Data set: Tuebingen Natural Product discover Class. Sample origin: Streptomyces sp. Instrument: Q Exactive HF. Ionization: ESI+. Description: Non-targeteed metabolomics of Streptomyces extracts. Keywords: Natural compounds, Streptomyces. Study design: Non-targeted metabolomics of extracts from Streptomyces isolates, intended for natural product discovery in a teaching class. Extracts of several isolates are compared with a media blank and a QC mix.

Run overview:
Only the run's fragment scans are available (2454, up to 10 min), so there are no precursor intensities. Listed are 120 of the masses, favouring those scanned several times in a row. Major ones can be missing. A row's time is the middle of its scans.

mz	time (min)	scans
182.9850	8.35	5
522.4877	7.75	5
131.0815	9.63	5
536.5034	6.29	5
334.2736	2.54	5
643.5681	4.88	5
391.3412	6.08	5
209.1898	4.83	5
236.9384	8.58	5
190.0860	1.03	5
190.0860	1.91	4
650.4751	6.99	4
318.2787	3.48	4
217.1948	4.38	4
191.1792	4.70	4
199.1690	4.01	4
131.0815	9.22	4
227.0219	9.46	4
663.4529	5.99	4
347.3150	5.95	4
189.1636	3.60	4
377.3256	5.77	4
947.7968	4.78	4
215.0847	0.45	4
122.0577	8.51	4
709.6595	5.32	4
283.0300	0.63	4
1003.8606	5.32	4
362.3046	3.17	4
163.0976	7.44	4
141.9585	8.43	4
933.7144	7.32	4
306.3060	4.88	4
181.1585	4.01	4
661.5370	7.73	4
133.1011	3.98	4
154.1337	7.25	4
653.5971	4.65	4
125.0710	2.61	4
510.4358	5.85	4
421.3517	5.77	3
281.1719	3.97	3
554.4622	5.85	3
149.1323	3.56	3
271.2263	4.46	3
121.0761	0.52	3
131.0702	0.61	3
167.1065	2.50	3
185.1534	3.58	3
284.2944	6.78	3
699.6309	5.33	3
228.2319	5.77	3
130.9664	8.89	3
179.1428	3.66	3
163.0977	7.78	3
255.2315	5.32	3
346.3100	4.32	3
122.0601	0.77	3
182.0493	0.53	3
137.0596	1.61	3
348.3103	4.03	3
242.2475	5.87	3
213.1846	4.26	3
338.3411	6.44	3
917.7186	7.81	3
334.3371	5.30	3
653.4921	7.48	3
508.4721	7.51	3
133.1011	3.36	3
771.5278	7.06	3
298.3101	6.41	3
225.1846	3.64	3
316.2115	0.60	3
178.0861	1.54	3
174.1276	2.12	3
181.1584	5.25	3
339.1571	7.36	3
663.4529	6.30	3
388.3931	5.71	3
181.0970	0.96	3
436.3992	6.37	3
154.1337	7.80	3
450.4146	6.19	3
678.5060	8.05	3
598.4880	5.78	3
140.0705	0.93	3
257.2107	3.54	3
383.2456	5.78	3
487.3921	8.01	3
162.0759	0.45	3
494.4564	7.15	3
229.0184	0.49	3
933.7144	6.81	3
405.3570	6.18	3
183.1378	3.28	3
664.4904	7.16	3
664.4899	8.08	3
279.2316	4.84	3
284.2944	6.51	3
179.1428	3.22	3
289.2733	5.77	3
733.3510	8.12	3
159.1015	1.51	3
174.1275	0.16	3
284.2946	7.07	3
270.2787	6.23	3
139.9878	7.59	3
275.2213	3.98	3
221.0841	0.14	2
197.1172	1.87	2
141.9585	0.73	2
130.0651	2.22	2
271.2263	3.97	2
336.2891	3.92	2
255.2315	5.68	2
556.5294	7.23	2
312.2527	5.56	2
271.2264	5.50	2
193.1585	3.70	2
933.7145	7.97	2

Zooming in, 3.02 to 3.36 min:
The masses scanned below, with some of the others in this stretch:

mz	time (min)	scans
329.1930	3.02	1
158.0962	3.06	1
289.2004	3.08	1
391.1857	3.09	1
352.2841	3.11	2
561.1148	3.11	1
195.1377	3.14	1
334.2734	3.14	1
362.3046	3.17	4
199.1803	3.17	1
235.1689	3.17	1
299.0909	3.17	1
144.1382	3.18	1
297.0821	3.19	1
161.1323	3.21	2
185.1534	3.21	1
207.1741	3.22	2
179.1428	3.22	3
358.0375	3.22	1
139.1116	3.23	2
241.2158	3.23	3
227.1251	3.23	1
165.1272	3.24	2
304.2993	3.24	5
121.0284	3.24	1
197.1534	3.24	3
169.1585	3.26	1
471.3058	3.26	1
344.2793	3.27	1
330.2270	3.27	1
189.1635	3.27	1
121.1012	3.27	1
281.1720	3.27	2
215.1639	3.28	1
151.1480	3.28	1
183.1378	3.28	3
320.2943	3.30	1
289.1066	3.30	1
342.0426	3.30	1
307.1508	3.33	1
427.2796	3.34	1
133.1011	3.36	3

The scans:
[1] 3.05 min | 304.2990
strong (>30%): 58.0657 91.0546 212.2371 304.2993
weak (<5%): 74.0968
[M]+ of C21H38N: Benzododecinium, CCCCCCCCCCCC[N+](C)(C)Cc1ccccc1, or an isomer much like it. Confidence 0.97. Likely class: Benzene and substituted derivatives.
Peak formulas, by exact mass:
58.0657 C3H8N+
74.0968 C4H12N+
91.0546 C7H7+
212.2371 C14H30N+
304.2993 precursor

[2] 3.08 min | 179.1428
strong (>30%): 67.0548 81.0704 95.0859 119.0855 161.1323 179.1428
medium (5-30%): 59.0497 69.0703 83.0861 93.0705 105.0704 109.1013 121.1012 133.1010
The ion is C12H19O+. Confidence 1.00.
Peak formulas, by exact mass:
59.0497 C3H7O+
67.0548 C5H7+
69.0703 C5H9+
81.0704 C6H9+
83.0861 C6H11+
93.0705 C7H9+
95.0859 C7H11+
105.0704 C8H9+
109.1013 C8H13+
119.0855 C9H11+
121.1012 C9H13+
133.1010 C10H13+
161.1323 C12H17+
179.1428 precursor

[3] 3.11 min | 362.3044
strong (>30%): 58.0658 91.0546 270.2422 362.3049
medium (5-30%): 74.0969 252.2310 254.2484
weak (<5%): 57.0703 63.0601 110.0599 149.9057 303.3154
[M]+ of C23H40NO2; probably C[N+](C)(CCCCCCCCCCCCCC(=O)O)Cc1ccccc1 or a near isomer. Confidence 0.77.
Peak formulas, by exact mass:
57.0703 C4H9+
58.0658 C3H8N+
74.0969 C4H12N+
91.0546 C7H7+
110.0599 C6H8NO+
254.2484 C16H32NO+
362.3049 precursor

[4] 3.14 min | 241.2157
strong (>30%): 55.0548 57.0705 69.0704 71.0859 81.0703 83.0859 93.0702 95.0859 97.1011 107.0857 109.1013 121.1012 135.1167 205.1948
The ion is C15H29O2+. Confidence 1.00.
Peak formulas, by exact mass:
55.0548 C4H7+
57.0705 C4H9+
69.0704 C5H9+
71.0859 C5H11+
81.0703 C6H9+
83.0859 C6H11+
93.0702 C7H9+
95.0859 C7H11+
97.1011 C7H13+
107.0857 C8H11+
109.1013 C8H13+
121.1012 C9H13+
205.1948 C15H25+

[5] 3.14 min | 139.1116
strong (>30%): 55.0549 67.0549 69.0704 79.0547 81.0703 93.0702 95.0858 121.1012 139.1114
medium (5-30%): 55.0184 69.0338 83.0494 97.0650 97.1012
The ion is C9H15O+. Confidence 1.00.
Peak formulas, by exact mass:
55.0184 C3H3O+
55.0549 C4H7+
67.0549 C5H7+
69.0338 C4H5O+
69.0704 C5H9+
79.0547 C6H7+
81.0703 C6H9+
83.0494 C5H7O+
93.0702 C7H9+
95.0858 C7H11+
97.0650 C6H9O+
97.1012 C7H13+
121.1012 C9H13+
139.1114 precursor

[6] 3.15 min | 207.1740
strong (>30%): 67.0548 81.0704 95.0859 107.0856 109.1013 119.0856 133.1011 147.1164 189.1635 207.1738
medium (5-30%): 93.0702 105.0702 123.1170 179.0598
The ion is C14H23O+. Confidence 1.00.
Peak formulas, by exact mass:
67.0548 C5H7+
81.0704 C6H9+
93.0702 C7H9+
95.0859 C7H11+
105.0702 C8H9+
107.0856 C8H11+
109.1013 C8H13+
119.0856 C9H11+
123.1170 C9H15+
133.1011 C10H13+
147.1164 C11H15+
189.1635 C14H21+
207.1738 precursor

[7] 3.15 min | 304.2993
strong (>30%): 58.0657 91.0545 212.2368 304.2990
[M]+ of C21H38N: Benzododecinium, CCCCCCCCCCCC[N+](C)(C)Cc1ccccc1, or an isomer much like it. Confidence 0.97. Likely class: Benzene and substituted derivatives.
Peak formulas, by exact mass:
58.0657 C3H8N+
91.0545 C7H7+
212.2368 C14H30N+
304.2990 precursor

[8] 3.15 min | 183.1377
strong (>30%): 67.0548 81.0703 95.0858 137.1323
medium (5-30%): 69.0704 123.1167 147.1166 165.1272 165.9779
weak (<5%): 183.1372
The ion is C11H19O2+. Confidence 1.00.
Peak formulas, by exact mass:
67.0548 C5H7+
69.0704 C5H9+
81.0703 C6H9+
95.0858 C7H11+
123.1167 C9H15+
137.1323 C10H17+
147.1166 C11H15+
165.1272 C11H17O+
183.1372 precursor

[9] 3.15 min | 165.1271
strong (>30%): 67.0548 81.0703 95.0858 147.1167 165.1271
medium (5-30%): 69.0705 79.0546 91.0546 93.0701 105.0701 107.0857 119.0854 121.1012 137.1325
The ion is C11H17O+. Confidence 1.00.
Peak formulas, by exact mass:
67.0548 C5H7+
69.0705 C5H9+
79.0546 C6H7+
81.0703 C6H9+
91.0546 C7H7+
93.0701 C7H9+
95.0858 C7H11+
105.0701 C8H9+
107.0857 C8H11+
119.0854 C9H11+
121.1012 C9H13+
137.1325 C10H17+
147.1167 C11H15+
165.1271 precursor

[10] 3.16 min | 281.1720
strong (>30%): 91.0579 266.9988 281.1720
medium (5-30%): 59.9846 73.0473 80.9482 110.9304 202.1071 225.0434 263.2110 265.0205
Likely siloxane background ion. Confidence 0.95.

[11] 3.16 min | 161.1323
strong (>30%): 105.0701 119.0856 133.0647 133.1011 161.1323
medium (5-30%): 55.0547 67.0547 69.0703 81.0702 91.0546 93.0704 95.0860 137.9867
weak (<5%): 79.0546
The ion is C12H17+. Confidence 0.99.
Peak formulas, by exact mass:
55.0547 C4H7+
67.0547 C5H7+
69.0703 C5H9+
79.0546 C6H7+
81.0702 C6H9+
91.0546 C7H7+
93.0704 C7H9+
95.0860 C7H11+
105.0701 C8H9+
119.0856 C9H11+
133.1011 C10H13+
161.1323 precursor

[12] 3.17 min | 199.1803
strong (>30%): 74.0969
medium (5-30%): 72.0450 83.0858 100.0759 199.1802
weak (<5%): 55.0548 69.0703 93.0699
C11H23N2O+; most likely C11H22N2O as [M+H]+. No structure assigned. Confidence 0.95. Likely class: Organic carbonic acids and derivatives.
Chance of each structure for C11H22N2O [M+H]+:
0.20 3-cyclohexyl-1,1-diethylurea, CCN(CC)C(=O)NC1CCCCC1
0.80 other
Peak formulas, by exact mass:
72.0450 C3H6NO+
74.0969 C4H12N+
83.0858 C6H11+
100.0759 C5H10NO+
199.1802 precursor

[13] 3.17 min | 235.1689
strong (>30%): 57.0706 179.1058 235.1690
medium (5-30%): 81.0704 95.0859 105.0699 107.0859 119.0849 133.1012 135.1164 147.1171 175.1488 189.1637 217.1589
C15H23O2+; most likely C15H22O2 as [M+H]+. No structure assigned. Confidence 0.95.
Chance of each structure for C15H22O2 [M+H]+:
0.18 3,5-Ditert-butyl-4-hydroxybenzaldehyde, CC(C)(C)c1cc(C=O)cc(C(C)(C)C)c1O
0.13 3,5-Di-tert-butylsalicylaldehyde, CC(C)(C)c1cc(C=O)c(O)c(C(C)(C)C)c1
0.04 3,5-Di-tert-butylbenzoic acid, CC(C)(C)c1cc(C(=O)O)cc(C(C)(C)C)c1
0.65 other
Peak formulas, by exact mass:
57.0706 C4H9+
81.0704 C6H9+
95.0859 C7H11+
105.0699 C8H9+
107.0859 C8H11+
119.0849 C9H11+
133.1012 C10H13+
135.1164 C10H15+
147.1171 C11H15+
175.1488 C13H19+
189.1637 C14H21+
217.1589 C15H21O+
235.1690 precursor

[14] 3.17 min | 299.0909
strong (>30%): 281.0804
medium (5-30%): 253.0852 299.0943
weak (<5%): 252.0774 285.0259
C17H15O5+; most likely C17H14O5 as [M+H]+. No structure assigned. Confidence 0.93.
Peak formulas, by exact mass:
281.0804 C17H13O4+
299.0943 precursor

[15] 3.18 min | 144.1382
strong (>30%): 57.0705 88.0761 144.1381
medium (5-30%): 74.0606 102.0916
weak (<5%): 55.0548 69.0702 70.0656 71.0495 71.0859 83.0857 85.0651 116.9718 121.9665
C8H18NO+; most likely C8H17NO as [M+H]+. No structure assigned. Confidence 0.89.
Peak formulas, by exact mass:
57.0705 C4H9+
69.0702 C5H9+
70.0656 C4H8N+
71.0495 C4H7O+
71.0859 C5H11+
74.0606 C3H8NO+
88.0761 C4H10NO+
102.0916 C5H12NO+
144.1381 precursor

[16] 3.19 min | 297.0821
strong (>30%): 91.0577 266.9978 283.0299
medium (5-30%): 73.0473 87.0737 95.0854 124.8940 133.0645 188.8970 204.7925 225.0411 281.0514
Likely iron adduct ion: FeC10H25O4S+. Confidence 0.68.

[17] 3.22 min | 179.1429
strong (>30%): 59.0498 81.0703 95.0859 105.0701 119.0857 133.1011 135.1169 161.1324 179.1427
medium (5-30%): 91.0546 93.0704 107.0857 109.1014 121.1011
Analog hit: 12-Hydroxy lauric acid | O=C(O)CCCCCCCCCCCO | [M+H-2H2O]+ | delta -2.0157 | -H2. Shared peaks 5, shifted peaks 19. Ion formula C12H19O+. The formula is firmer than the structure.
Peak formulas, by exact mass:
59.0498 C3H7O+
81.0703 C6H9+
91.0546 C7H7+
93.0704 C7H9+
95.0859 C7H11+
105.0701 C8H9+
107.0857 C8H11+
109.1014 C8H13+
119.0857 C9H11+
121.1011 C9H13+
133.1011 C10H13+
135.1169 C10H15+
161.1324 C12H17+
179.1427 precursor

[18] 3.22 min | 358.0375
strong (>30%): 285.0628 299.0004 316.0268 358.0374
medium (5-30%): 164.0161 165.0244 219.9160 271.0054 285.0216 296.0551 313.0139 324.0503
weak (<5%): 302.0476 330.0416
Mass differences fit H2S to 324.0503, C2H2O to 316.0268.

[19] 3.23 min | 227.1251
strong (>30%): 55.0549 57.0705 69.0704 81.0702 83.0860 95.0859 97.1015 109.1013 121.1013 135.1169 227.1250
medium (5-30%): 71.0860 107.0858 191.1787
Small ions: 97.1015 C7H13+, 83.0860 C6H11+, 71.0860 C5H11+, 69.0704 C5H9+.

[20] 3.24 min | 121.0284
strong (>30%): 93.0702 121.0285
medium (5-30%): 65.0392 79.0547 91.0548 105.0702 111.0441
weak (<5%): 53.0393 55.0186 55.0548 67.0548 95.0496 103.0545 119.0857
The ion is C7H5O2+.

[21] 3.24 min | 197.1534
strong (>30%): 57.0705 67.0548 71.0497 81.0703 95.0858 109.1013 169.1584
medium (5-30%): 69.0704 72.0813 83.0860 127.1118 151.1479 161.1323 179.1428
The ion is C12H21O2+. Confidence 1.00.
Peak formulas, by exact mass:
57.0705 C4H9+
67.0548 C5H7+
69.0704 C5H9+
71.0497 C4H7O+
81.0703 C6H9+
83.0860 C6H11+
95.0858 C7H11+
109.1013 C8H13+
127.1118 C8H15O+
151.1479 C11H19+
161.1323 C12H17+
169.1584 C11H21O+
179.1428 C12H19O+

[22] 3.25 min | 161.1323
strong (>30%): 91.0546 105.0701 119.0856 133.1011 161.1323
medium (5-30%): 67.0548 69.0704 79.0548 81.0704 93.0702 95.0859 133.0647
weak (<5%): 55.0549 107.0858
The ion is C12H17+. Confidence 0.99.
Peak formulas, by exact mass:
55.0549 C4H7+
67.0548 C5H7+
69.0704 C5H9+
79.0548 C6H7+
81.0704 C6H9+
91.0546 C7H7+
93.0702 C7H9+
95.0859 C7H11+
105.0701 C8H9+
107.0858 C8H11+
119.0856 C9H11+
133.1011 C10H13+
161.1323 precursor

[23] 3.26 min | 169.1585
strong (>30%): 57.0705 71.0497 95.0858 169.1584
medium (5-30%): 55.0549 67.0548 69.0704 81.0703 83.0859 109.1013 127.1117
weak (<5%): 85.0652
The ion is C11H21O+. May be an in-source fragment. Confidence 1.00.
Peak formulas, by exact mass:
55.0549 C4H7+
57.0705 C4H9+
67.0548 C5H7+
69.0704 C5H9+
71.0497 C4H7O+
81.0703 C6H9+
83.0859 C6H11+
95.0858 C7H11+
109.1013 C8H13+
127.1117 C8H15O+
169.1584 precursor

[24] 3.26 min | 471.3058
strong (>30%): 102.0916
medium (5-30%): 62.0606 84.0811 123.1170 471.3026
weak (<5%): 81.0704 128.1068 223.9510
Tentative composition C24H43N2O7+. Confidence 0.80.
Peak formulas, by exact mass:
62.0606 C2H8NO+
81.0704 C6H9+
84.0811 C5H10N+
102.0916 C5H12NO+
123.1170 C9H15+
128.1068 C7H14NO+
471.3026 precursor

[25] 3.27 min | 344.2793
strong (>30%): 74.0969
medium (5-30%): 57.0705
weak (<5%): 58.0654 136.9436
The ion is C19H38NO4+. Confidence 0.94.
Peak formulas, by exact mass:
57.0705 C4H9+
74.0969 C4H12N+

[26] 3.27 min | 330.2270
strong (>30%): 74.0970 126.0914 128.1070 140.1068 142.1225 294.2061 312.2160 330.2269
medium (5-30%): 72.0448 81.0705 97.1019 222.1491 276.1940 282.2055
The ion is C17H32NO5+. Confidence 0.98.
Peak formulas, by exact mass:
72.0448 C3H6NO+
74.0970 C4H12N+
81.0705 C6H9+
97.1019 C7H13+
126.0914 C7H12NO+
128.1070 C7H14NO+
140.1068 C8H14NO+
142.1225 C8H16NO+
294.2061 C17H28NO3+
330.2269 precursor

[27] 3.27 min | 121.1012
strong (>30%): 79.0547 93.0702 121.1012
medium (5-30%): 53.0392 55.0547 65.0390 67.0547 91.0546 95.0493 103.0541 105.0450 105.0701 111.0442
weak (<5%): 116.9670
The ion is C9H13+. Confidence 1.00.
Peak formulas, by exact mass:
53.0392 C4H5+
55.0547 C4H7+
65.0390 C5H5+
67.0547 C5H7+
79.0547 C6H7+
91.0546 C7H7+
93.0702 C7H9+
105.0701 C8H9+
121.1012 precursor

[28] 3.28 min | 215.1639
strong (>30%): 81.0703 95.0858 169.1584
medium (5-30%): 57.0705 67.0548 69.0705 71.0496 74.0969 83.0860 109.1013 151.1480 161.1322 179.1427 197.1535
C12H23O3+; most likely C12H22O3 as [M+H]+. No structure assigned. Confidence 0.99.
Chance of each structure for C12H22O3 [M+H]+:
0.41 5-oxododecanoic Acid, CCCCCCCC(=O)CCCC(=O)O
0.59 other
Peak formulas, by exact mass:
57.0705 C4H9+
67.0548 C5H7+
69.0705 C5H9+
71.0496 C4H7O+
81.0703 C6H9+
83.0860 C6H11+
95.0858 C7H11+
109.1013 C8H13+
151.1480 C11H19+
161.1322 C12H17+
169.1584 C11H21O+
179.1427 C12H19O+
197.1535 C12H21O2+

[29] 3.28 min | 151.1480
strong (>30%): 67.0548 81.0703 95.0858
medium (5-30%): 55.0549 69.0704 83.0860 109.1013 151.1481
The ion is C11H19+. Confidence 1.00.
Peak formulas, by exact mass:
55.0549 C4H7+
67.0548 C5H7+
69.0704 C5H9+
81.0703 C6H9+
83.0860 C6H11+
95.0858 C7H11+
109.1013 C8H13+
151.1481 precursor

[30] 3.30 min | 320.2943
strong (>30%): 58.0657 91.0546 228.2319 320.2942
C21H38NO+; most likely C21H38NO as [M]+. No structure assigned. Confidence 0.95. Likely class: Benzene and substituted derivatives.
Peak formulas, by exact mass:
58.0657 C3H8N+
91.0546 C7H7+
228.2319 C14H30NO+
320.2942 precursor

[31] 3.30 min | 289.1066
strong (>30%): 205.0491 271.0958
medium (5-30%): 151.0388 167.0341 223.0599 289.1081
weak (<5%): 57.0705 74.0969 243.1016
C16H17O5+; most likely C16H16O5 as [M+H]+. No structure assigned.

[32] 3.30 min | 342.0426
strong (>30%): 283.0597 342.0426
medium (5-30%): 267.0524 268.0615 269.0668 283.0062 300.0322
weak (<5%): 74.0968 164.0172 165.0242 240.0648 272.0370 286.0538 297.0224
Tentative composition C17H12NO5S+. Confidence 0.66.
Peak formulas, by exact mass:
164.0172 C8H6NOS+
267.0524 C15H9NO4+•
268.0615 C15H10NO4+
283.0597 C16H11O5+
286.0538 C15H12NO3S+
297.0224 C16H9O4S+
300.0322 C15H10NO4S+
342.0426 precursor

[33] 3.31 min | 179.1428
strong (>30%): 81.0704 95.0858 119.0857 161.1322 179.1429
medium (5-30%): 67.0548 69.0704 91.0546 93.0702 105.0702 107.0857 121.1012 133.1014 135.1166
Comes out with scan 28, and the two masses fit one molecule, C12H22O3, as [M+H]+ there and [M+H-2H2O]+ here. The ion is then C12H19O+.
Peak formulas, by exact mass:
67.0548 C5H7+
69.0704 C5H9+
81.0704 C6H9+
91.0546 C7H7+
93.0702 C7H9+
95.0858 C7H11+
105.0702 C8H9+
107.0857 C8H11+
119.0857 C9H11+
121.1012 C9H13+
133.1014 C10H13+
135.1166 C10H15+
161.1322 C12H17+
179.1429 precursor

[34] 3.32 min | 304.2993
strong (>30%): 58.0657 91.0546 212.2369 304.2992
[M]+ of C21H38N: Benzododecinium, CCCCCCCCCCCC[N+](C)(C)Cc1ccccc1, or an isomer much like it. Confidence 0.97. Likely class: Benzene and substituted derivatives.
Peak formulas, by exact mass:
58.0657 C3H8N+
91.0546 C7H7+
212.2369 C14H30N+
304.2992 precursor

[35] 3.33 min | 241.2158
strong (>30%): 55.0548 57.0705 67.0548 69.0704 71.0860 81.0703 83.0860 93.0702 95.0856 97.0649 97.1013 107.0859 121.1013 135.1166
The ion is C15H29O2+. Confidence 0.99.
Peak formulas, by exact mass:
55.0548 C4H7+
57.0705 C4H9+
67.0548 C5H7+
69.0704 C5H9+
71.0860 C5H11+
81.0703 C6H9+
83.0860 C6H11+
93.0702 C7H9+
95.0856 C7H11+
97.0649 C6H9O+
97.1013 C7H13+
107.0859 C8H11+
121.1013 C9H13+

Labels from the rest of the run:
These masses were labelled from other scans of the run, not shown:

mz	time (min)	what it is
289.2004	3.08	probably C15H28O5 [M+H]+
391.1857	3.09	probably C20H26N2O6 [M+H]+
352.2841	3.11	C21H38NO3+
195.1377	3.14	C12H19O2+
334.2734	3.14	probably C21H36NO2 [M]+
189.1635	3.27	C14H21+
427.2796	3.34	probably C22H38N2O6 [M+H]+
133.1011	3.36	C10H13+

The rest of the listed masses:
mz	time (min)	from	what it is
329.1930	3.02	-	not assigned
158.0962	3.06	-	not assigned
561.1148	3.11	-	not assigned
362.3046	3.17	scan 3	likely C[N+](C)(CCCCCCCCCCCCCC(=O)O)Cc1ccccc1 or an isomer, C23H40NO2 [M]+
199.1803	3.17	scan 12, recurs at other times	probably C11H22N2O [M+H]+ (perhaps background, or a peak's tail)
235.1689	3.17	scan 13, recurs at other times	probably C15H22O2 [M+H]+ (perhaps background, or a peak's tail)
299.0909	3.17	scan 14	probably C17H14O5 [M+H]+
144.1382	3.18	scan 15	probably C8H17NO [M+H]+
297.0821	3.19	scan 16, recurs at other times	probably an iron adduct ion (perhaps background, or a peak's tail)
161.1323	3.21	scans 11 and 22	C12H17+
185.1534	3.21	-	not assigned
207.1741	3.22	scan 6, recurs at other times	C14H23O+ (perhaps background, or a peak's tail)
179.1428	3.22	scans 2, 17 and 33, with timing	probably [M+H-2H2O]+ of the molecule that gives 215.1639 (C12H22O3)
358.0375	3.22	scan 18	not assigned
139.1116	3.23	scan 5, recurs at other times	C9H15O+ (perhaps background, or a peak's tail)
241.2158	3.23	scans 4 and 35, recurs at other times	C15H29O2+ (perhaps background, or a peak's tail)
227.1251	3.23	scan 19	not assigned
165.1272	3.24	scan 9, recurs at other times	C11H17O+ (perhaps background, or a peak's tail)
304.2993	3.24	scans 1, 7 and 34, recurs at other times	Benzododecinium or an isomer, C21H38N [M]+, usually a lab contaminant (perhaps background, or a peak's tail)
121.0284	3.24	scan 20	probably C7H5O2+
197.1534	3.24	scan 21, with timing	probably [M+H-H2O]+ of the molecule that gives 215.1639 (C12H22O3)
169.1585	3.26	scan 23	C11H21O+
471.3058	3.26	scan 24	tentatively C24H43N2O7+
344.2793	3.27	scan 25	C19H38NO4+
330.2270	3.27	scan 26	C17H32NO5+
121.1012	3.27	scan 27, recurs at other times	C9H13+ (perhaps background, or a peak's tail)
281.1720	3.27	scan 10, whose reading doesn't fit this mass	not assigned
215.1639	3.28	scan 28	probably C12H22O3 [M+H]+
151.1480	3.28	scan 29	C11H19+
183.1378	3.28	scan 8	C11H19O2+
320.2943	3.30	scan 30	probably C21H38NO [M]+
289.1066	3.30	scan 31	probably C16H16O5 [M+H]+
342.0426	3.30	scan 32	tentatively C17H12NO5S+
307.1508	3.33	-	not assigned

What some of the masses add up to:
- At 3.28 min, 3 masses probably come from one molecule, C12H22O3: 215.1639 [M+H]+, 197.1534 [M+H-H2O]+ and 179.1428 [M+H-2H2O]+.